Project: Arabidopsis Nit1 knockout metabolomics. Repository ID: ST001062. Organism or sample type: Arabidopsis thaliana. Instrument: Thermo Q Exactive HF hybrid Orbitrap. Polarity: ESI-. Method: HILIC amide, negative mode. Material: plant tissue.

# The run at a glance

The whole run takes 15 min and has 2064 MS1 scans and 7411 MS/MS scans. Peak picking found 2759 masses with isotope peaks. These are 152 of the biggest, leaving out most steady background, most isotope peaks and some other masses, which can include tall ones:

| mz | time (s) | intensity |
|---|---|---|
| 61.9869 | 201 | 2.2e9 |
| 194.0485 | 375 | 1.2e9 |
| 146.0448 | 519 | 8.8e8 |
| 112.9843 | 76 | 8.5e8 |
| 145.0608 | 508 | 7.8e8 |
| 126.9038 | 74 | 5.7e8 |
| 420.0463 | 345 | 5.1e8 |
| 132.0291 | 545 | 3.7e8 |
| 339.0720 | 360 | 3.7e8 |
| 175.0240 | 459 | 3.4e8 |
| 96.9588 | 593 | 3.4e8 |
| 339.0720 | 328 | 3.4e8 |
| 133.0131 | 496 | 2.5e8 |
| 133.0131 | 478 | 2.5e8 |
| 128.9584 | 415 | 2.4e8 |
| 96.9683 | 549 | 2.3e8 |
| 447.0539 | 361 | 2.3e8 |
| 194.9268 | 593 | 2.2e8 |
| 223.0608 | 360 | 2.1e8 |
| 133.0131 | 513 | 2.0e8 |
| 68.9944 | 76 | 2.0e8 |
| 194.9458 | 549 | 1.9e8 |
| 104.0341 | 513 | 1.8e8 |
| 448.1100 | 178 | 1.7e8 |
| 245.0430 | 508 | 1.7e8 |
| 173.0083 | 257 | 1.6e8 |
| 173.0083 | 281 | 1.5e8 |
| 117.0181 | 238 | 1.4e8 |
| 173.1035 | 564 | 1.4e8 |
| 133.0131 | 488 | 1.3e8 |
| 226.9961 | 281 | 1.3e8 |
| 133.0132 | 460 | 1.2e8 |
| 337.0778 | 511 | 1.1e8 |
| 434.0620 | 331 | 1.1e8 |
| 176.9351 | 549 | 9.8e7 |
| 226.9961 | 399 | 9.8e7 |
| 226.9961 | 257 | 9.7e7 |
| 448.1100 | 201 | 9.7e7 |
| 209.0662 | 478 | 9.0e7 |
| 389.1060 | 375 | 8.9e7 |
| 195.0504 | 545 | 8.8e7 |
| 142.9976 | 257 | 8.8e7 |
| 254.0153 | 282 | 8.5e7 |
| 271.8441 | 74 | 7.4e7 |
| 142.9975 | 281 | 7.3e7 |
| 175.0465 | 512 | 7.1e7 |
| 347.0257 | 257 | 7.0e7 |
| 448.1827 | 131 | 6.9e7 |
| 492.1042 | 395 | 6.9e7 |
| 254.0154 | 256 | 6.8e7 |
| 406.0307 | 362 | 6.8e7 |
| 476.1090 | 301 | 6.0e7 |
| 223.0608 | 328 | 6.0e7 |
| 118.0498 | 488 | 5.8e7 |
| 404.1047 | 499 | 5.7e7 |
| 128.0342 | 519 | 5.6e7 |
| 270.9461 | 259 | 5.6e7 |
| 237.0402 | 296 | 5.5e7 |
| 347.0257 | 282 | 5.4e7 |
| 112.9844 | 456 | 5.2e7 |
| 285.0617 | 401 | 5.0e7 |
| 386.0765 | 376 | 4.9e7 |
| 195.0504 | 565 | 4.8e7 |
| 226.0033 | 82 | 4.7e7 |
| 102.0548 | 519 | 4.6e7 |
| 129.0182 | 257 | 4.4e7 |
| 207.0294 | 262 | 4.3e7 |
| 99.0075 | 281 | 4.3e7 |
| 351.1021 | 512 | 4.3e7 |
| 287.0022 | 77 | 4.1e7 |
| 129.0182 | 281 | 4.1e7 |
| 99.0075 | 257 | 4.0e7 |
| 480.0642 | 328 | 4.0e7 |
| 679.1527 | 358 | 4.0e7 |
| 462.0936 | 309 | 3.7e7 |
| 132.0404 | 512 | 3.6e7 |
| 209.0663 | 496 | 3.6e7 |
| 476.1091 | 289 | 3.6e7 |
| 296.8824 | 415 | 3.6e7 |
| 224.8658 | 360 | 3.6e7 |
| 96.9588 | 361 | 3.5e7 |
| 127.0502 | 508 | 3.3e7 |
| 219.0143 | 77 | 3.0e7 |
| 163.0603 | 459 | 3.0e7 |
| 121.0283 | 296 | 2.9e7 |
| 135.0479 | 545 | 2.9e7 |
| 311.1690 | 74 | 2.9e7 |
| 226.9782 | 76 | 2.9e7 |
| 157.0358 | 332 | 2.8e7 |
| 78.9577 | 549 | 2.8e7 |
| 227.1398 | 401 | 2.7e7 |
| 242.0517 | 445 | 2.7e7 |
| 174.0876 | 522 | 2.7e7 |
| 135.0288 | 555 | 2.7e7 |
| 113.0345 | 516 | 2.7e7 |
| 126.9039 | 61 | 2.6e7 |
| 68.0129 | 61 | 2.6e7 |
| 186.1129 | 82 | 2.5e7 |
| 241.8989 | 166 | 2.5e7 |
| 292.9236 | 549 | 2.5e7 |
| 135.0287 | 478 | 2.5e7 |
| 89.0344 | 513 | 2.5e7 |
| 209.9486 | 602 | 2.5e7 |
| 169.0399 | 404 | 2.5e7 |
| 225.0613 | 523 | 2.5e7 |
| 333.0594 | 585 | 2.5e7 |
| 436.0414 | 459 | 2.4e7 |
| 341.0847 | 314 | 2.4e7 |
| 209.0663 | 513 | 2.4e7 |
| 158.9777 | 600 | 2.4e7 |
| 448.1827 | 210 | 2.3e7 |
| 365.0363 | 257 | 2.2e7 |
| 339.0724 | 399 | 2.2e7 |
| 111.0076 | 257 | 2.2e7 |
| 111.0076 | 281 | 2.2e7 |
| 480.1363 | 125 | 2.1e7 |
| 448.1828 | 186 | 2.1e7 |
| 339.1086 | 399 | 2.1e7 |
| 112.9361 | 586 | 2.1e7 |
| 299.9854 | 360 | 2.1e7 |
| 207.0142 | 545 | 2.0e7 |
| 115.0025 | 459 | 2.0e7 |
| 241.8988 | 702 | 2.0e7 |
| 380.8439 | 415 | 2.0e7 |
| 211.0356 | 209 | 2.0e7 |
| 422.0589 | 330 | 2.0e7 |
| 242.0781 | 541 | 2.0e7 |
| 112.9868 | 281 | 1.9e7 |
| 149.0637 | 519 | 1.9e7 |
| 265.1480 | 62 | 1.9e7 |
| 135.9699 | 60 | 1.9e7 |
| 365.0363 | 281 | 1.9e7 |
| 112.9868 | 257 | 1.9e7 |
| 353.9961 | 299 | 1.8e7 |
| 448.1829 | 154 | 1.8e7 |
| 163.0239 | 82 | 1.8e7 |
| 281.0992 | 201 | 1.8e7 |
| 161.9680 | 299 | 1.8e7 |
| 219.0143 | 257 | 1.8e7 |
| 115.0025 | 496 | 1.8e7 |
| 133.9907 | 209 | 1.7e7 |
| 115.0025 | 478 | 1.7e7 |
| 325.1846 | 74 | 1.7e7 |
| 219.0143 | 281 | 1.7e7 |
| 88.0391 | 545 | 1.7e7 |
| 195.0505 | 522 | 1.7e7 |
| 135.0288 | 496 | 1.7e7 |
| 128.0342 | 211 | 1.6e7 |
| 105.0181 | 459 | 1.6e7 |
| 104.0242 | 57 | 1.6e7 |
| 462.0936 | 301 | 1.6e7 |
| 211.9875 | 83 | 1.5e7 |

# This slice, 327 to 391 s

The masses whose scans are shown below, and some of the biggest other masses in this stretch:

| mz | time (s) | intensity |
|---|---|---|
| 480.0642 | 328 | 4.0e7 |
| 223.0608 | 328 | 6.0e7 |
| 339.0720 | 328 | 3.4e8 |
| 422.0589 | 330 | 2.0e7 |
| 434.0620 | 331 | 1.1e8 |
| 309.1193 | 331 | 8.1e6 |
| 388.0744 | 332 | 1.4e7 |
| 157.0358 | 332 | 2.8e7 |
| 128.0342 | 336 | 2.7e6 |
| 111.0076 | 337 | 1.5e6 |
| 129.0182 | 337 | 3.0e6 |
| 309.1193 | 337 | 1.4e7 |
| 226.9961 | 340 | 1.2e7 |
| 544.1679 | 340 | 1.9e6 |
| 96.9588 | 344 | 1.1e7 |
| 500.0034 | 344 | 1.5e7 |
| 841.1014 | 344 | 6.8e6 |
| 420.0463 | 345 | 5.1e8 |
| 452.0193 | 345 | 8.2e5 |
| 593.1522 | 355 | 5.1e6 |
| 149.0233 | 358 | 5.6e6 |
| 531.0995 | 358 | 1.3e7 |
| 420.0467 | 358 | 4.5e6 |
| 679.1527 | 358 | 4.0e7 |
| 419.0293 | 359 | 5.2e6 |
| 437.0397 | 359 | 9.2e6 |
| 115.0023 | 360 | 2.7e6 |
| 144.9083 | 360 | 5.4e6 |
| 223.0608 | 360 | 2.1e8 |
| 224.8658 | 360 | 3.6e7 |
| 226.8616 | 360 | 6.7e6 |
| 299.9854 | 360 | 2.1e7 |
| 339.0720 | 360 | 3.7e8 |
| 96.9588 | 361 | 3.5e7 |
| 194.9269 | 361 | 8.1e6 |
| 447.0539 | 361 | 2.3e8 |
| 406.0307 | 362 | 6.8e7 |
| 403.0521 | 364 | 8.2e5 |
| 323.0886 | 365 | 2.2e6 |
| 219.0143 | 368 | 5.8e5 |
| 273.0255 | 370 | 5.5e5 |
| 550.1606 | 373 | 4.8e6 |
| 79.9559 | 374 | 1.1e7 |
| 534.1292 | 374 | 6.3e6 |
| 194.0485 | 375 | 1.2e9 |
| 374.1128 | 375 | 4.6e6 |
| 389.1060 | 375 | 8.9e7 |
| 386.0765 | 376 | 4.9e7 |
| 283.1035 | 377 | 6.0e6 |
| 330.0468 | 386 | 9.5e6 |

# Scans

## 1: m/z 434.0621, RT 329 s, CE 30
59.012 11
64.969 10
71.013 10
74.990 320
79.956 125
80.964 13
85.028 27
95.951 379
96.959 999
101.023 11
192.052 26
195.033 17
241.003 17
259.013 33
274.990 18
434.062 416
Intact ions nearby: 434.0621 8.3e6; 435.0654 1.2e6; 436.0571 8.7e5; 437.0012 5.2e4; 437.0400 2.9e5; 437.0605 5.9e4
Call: The ion is C13H24NO9S3-. Likely class: Organooxygen compounds.
Peaks:
434.062 C13H24NO9S3- (precursor)
96.959 HO4S-
74.990 C2H3OS-

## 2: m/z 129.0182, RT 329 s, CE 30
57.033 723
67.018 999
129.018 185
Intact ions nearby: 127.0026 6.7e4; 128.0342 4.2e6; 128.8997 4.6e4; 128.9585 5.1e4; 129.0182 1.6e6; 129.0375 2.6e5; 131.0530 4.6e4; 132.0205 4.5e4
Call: The ion is C5H5O4-.
Peaks:
129.018 C5H5O4- (precursor)
67.018 C4H3O- (CH2O3 lost)
57.033 C3H5O- (C2O3 lost)

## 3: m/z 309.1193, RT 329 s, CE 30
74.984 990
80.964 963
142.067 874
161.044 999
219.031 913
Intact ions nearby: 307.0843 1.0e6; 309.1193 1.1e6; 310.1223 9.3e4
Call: Best ion formula, uncertain: C12H21O9-. This scan alone may not settle the call.

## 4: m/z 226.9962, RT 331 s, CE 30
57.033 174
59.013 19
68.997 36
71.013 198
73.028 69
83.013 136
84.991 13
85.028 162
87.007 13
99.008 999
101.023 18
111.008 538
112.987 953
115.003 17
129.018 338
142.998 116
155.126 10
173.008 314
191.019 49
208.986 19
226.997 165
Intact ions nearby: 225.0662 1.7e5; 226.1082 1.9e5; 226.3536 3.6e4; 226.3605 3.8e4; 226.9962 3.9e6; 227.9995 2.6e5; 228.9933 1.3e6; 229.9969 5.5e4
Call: C6H8ClO7-; most likely C6H9ClO7 as [M-H]-. No structure assigned.
Peaks:
226.997 C6H8ClO7- (precursor)
191.019 C6H7O7- (HCl lost)
173.008 C6H5O6-
142.998 C5H3O5-
129.018 C5H5O4- (CH3ClO3 lost)
112.987 C4HO4-
111.008 C5H3O3-
99.008 C4H3O3-
85.028 C4H5O2-
83.013 C4H3O2-
73.028 C3H5O2-
71.013 C3H3O2-
57.033 C3H5O-
Candidates, with the chance of each:
O=C1OC(C(O)CO)C2(O)OC12O as [M+Cl]- 8%
5-[(1S)-1,2-dihydroxyethyl]-4-hydroperoxyoxolane-2,3-dione, O=C1OC(C(O)CO)C(OO)C1=O as [M+Cl]- 7%
5-[(1S)-1,2-dihydroxyethyl]-3,3-dihydroxyoxolane-2,4-dione, O=C1OC(C(O)CO)C(=O)C1(O)O as [M+Cl]- 6%
O=C(O)C(O)C(O)C(Cl)C(O)C(=O)O as [M-H]- (in silico) 4%
other 75%

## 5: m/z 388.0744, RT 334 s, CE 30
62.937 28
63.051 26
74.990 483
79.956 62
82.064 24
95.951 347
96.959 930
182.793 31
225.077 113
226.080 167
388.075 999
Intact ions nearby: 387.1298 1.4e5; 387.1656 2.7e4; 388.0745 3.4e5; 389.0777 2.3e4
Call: C12H22NO9S2-; most likely C12H23NO9S2 as [M-H]-. No structure assigned. Likely class: Organooxygen compounds.
Peaks:
388.075 C12H22NO9S2- (precursor)
96.959 HO4S-
74.990 C2H3OS-
Candidates for C12H23NO9S2 [M-H]-, with the chance of each:
n-Pentyl glucosinolate, CCCCCC(=NOS(=O)(=O)O)SC1OC(CO)C(O)C(O)C1O 13%
CC(C)CCC(=NOS(=O)(=O)O)SC1OC(CO)C(O)C(O)C1O 7%
2-Methylbutyl glucosinolate, CCC(C)CC(=NOS(=O)(=O)O)SC1OC(CO)C(O)C(O)C1O 6%
CCC(CC)C(=NOS(=O)(=O)O)SC1OC(CO)C(O)C(O)C1O 4%
other 70%

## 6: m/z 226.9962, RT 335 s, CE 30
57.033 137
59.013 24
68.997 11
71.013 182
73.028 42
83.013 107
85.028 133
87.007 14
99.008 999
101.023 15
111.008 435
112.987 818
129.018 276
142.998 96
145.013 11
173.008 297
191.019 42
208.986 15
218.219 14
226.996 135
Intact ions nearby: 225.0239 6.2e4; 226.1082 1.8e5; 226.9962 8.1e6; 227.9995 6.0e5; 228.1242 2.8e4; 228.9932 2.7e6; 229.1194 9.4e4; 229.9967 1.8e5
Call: C6H8ClO7-; most likely C6H9ClO7 as [M-H]-. No structure assigned.
Peaks:
226.996 C6H8ClO7- (precursor)
191.019 C6H7O7- (HCl lost)
173.008 C6H5O6-
142.998 C5H3O5-
129.018 C5H5O4- (CH3ClO3 lost)
112.987 C4HO4-
111.008 C5H3O3-
99.008 C4H3O3-
85.028 C4H5O2-
83.013 C4H3O2-
73.028 C3H5O2-
71.013 C3H3O2-
57.033 C3H5O-
Candidates, with the chance of each:
O=C1OC(C(O)CO)C2(O)OC12O as [M+Cl]- 8%
5-[(1S)-1,2-dihydroxyethyl]-4-hydroperoxyoxolane-2,3-dione, O=C1OC(C(O)CO)C(OO)C1=O as [M+Cl]- 7%
5-[(1S)-1,2-dihydroxyethyl]-3,3-dihydroxyoxolane-2,4-dione, O=C1OC(C(O)CO)C(=O)C1(O)O as [M+Cl]- 6%
O=C(O)C(O)C(O)C(Cl)C(O)C(=O)O as [M-H]- (in silico) 4%
other 75%

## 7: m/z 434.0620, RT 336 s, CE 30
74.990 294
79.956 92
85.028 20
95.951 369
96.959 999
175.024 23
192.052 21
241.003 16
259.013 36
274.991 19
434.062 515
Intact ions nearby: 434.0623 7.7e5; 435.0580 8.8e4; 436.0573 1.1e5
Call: [M-H]- of C13H25NO9S3; best candidate, uncertain: 5-Methylthio-n-pentyl glucosinolate, CSCCCCCC(=NOS(=O)(=O)O)SC1OC(CO)C(O)C(O)C1O.
Peaks:
434.062 C13H24NO9S3- (precursor)
96.959 HO4S-
74.990 C2H3OS-
Candidates for C13H25NO9S3 [M-H]-, with the chance of each:
5-Methylthio-n-pentyl glucosinolate, CSCCCCCC(=NOS(=O)(=O)O)SC1OC(CO)C(O)C(O)C1O 68%
other 32%

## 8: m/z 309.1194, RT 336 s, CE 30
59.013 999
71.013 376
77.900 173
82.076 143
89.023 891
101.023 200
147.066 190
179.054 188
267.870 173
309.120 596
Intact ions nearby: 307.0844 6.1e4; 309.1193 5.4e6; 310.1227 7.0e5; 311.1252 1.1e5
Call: Mass differences fit C6H10O5 to 147.066. Ranked ion formulas (unconfirmed): C12H21O9-, score 0.83; C13H17N4O5-, score 0.10. Assuming C12H21O9-: peaks explained: 179.054 C6H11O6-, 147.066 C6H11O4-, 101.023 C4H5O3-, 89.023 C3H5O3-, 71.013 C3H3O2-, 59.013 C2H3O2-. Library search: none.

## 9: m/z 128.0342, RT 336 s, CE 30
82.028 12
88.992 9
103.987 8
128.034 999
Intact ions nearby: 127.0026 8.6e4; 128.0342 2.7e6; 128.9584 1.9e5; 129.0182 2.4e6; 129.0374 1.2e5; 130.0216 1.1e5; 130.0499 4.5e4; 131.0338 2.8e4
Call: Best ion formula, uncertain: C5H6NO3-.

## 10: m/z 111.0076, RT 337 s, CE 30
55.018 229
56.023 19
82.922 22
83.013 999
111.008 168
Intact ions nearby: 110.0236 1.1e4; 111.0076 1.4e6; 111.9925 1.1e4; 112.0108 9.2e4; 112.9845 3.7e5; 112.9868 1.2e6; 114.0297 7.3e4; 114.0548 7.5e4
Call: C5H3O3-; most likely C5H4O3 as [M-H]-. No structure assigned. This scan alone may not settle the call.
Peaks:
111.008 C5H3O3- (precursor)
83.013 C4H3O2- (CO lost)
55.018 C3H3O- (C2O2 lost)

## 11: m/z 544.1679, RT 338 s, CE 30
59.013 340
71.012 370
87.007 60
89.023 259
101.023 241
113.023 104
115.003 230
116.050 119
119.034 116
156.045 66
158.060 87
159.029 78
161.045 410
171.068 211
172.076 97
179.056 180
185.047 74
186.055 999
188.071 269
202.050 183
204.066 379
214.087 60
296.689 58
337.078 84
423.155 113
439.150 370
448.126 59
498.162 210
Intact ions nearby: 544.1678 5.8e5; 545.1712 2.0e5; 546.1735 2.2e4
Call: Best ion formula, uncertain: C23H30NO14-.
Peaks:
498.162 C22H28NO12- (CH2O2 lost)
214.087 C13H12NO2-
204.066 C11H10NO3-
202.050 C11H8NO3-
188.071 C11H10NO2-
186.055 C11H8NO2-
179.056 C6H11O6-
172.076 C11H10NO-
161.045 C6H9O5-
159.029 C6H7O5-
158.060 C10H8NO-
156.045 C10H6NO-
119.034 C4H7O4-
116.050 C8H6N-
115.003 C4H3O4-
113.023 C5H5O3-
101.023 C4H5O3-
89.023 C3H5O3-
87.007 C3H3O3-
71.012 C3H3O2-
59.013 C2H3O2-

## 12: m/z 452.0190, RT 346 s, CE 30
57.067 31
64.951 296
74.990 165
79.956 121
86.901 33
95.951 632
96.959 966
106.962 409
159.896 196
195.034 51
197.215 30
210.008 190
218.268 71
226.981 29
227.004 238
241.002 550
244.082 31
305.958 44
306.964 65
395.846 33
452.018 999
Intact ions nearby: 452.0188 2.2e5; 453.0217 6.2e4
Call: Likely inorganic or metal-containing ion.

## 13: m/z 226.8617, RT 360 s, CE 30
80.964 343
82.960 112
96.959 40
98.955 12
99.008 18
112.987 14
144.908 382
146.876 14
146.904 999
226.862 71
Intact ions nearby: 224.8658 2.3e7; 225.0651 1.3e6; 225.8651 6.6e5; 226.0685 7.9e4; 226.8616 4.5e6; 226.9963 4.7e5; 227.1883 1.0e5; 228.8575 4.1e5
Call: Likely inorganic or metal-containing ion.

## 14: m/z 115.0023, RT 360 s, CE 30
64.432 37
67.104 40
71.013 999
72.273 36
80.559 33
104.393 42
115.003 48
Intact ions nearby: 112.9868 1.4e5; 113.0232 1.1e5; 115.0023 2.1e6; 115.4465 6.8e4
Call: The ion is C4H3O4-. May be an in-source fragment.
Peaks:
115.003 C4H3O4- (precursor)
71.013 C3H3O2- (CO2 lost)

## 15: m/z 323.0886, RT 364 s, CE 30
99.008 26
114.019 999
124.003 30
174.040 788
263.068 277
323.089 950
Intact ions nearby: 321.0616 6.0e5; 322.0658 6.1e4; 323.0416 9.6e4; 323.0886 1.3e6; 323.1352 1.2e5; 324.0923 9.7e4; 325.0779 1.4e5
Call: Mass differences fit C2H4O2 to 263.068. Ranked ion formulas (unconfirmed): C14H15N2O7-, score 0.54. The first would be C14H16N2O7 as [M-H]-. Assuming C14H15N2O7-: peaks explained: 263.068 C12H11N2O5-, 174.040 C6H8NO5-, 114.019 C4H4NO3-. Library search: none.

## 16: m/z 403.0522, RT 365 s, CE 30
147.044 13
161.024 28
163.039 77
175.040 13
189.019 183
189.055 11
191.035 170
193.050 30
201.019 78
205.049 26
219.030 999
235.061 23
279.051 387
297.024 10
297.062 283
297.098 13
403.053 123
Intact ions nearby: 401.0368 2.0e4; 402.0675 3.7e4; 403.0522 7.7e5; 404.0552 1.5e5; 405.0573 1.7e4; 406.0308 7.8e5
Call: Ranked ion formulas (unconfirmed): C12H19O13S-, score 0.37; C14H16N2O10P-, score 0.21. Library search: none.

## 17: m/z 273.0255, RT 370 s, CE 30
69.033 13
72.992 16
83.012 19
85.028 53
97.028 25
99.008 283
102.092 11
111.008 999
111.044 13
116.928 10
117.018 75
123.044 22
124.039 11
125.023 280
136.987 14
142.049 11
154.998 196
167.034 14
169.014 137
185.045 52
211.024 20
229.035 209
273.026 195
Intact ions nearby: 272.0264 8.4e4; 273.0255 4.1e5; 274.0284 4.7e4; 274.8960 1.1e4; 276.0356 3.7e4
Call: C10H9O9-; most likely C10H10O9 as [M-H]-. No structure assigned. Likely class: Carboxylic acids and derivatives.
Peaks:
229.035 C9H9O7- (CO2 lost)
185.045 C8H9O5- (C2O4 lost)
169.014 C7H5O5-
125.023 C6H5O3-
117.018 C4H5O4-
111.008 C5H3O3-
99.008 C4H3O3-
85.028 C4H5O2-
Candidates for C10H10O9 [M-H]-, with the chance of each:
O=C(O)CC1(O)CC(=O)OC(=O)CCC(=O)OC1=O (in silico) 13%
other 87%

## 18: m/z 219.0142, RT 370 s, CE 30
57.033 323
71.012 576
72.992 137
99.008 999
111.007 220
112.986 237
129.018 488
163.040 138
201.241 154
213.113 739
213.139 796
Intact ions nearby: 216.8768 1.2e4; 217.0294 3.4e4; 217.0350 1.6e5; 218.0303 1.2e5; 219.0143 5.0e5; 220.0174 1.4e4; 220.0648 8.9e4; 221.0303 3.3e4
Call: Best ion formula, uncertain: C7H7O8-.
Peaks:
129.018 C5H5O4- (C2H2O4 lost)
112.986 C4HO4-
111.007 C5H3O3-
99.008 C4H3O3-
72.992 C2HO3-
71.012 C3H3O2-
57.033 C3H5O-

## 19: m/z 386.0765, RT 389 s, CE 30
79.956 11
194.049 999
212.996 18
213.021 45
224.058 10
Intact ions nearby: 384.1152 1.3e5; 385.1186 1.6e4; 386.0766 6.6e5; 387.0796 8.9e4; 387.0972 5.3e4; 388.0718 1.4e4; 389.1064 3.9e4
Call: Ranked ion formulas (unconfirmed): C12H22NO9P2-, score 0.68. The first would be C12H23NO9P2 as [M-H]-. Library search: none.

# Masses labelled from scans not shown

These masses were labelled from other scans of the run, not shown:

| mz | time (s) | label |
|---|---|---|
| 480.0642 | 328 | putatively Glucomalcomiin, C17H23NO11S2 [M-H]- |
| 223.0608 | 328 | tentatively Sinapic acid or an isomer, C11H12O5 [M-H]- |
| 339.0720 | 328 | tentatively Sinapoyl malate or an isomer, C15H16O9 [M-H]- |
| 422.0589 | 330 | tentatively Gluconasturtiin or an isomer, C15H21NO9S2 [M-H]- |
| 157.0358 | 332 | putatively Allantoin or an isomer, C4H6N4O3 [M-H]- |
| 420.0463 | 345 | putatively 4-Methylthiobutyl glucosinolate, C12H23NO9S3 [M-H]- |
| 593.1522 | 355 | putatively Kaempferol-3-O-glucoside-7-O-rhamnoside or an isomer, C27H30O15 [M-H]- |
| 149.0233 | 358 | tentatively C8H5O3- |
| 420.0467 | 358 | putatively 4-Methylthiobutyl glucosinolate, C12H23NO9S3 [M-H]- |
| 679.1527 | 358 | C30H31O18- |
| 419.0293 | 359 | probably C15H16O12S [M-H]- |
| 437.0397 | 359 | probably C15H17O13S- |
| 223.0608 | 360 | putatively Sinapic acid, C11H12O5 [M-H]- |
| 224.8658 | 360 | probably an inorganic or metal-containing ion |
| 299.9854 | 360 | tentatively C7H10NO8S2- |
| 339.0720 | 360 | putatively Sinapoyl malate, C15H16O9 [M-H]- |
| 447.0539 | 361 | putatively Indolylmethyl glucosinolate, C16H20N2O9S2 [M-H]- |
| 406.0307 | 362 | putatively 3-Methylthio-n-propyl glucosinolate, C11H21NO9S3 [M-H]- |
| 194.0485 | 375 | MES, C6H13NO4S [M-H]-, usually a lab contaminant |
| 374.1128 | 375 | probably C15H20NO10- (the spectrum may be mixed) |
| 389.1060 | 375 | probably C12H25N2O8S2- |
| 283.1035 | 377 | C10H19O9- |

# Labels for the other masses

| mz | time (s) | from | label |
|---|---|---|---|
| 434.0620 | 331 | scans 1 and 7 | tentatively 5-Methylthio-n-pentyl glucosinolate, C13H25NO9S3 [M-H]- |
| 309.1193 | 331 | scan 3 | tentatively C12H21O9- |
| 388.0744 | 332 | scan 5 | probably C12H23NO9S2 [M-H]- |
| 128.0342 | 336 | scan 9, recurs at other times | tentatively C5H6NO3- (perhaps background, or a peak's tail) |
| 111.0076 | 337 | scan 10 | probably C5H4O3 [M-H]- |
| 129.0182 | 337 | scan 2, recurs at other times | C5H5O4- (perhaps background, or a peak's tail) |
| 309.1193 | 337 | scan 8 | no label |
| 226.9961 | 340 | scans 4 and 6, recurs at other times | probably C6H9ClO7 [M-H]- (perhaps background, or a peak's tail) |
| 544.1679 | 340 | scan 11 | tentatively C23H30NO14- |
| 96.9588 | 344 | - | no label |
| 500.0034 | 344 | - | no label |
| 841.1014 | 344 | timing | probably [2M-H]- of the molecule that gives 420.0463 (putatively 4-Methylthiobutyl glucosinolate) |
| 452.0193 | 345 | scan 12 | probably an inorganic or metal-containing ion |
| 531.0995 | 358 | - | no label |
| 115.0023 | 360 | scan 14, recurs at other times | probably C4H3O4- (perhaps background, or a peak's tail) |
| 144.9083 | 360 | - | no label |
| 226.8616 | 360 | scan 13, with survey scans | probably an isotope peak of 224.8658 |
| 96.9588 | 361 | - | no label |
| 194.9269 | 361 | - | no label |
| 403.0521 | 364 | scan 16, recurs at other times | no label (perhaps background, or a peak's tail) |
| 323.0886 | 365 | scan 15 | no label |
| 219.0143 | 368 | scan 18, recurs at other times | tentatively C7H7O8- (perhaps background, or a peak's tail) |
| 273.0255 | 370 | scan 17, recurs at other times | probably C10H10O9 [M-H]- (perhaps background, or a peak's tail) |
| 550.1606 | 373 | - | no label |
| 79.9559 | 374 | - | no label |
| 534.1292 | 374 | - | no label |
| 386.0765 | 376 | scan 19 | no label |
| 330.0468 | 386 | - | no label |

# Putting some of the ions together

- At 345 s, 2 masses probably come from one molecule, putatively 4-Methylthiobutyl glucosinolate (C12H23NO9S3): 420.0463 [M-H]- and 841.1014 [2M-H]-.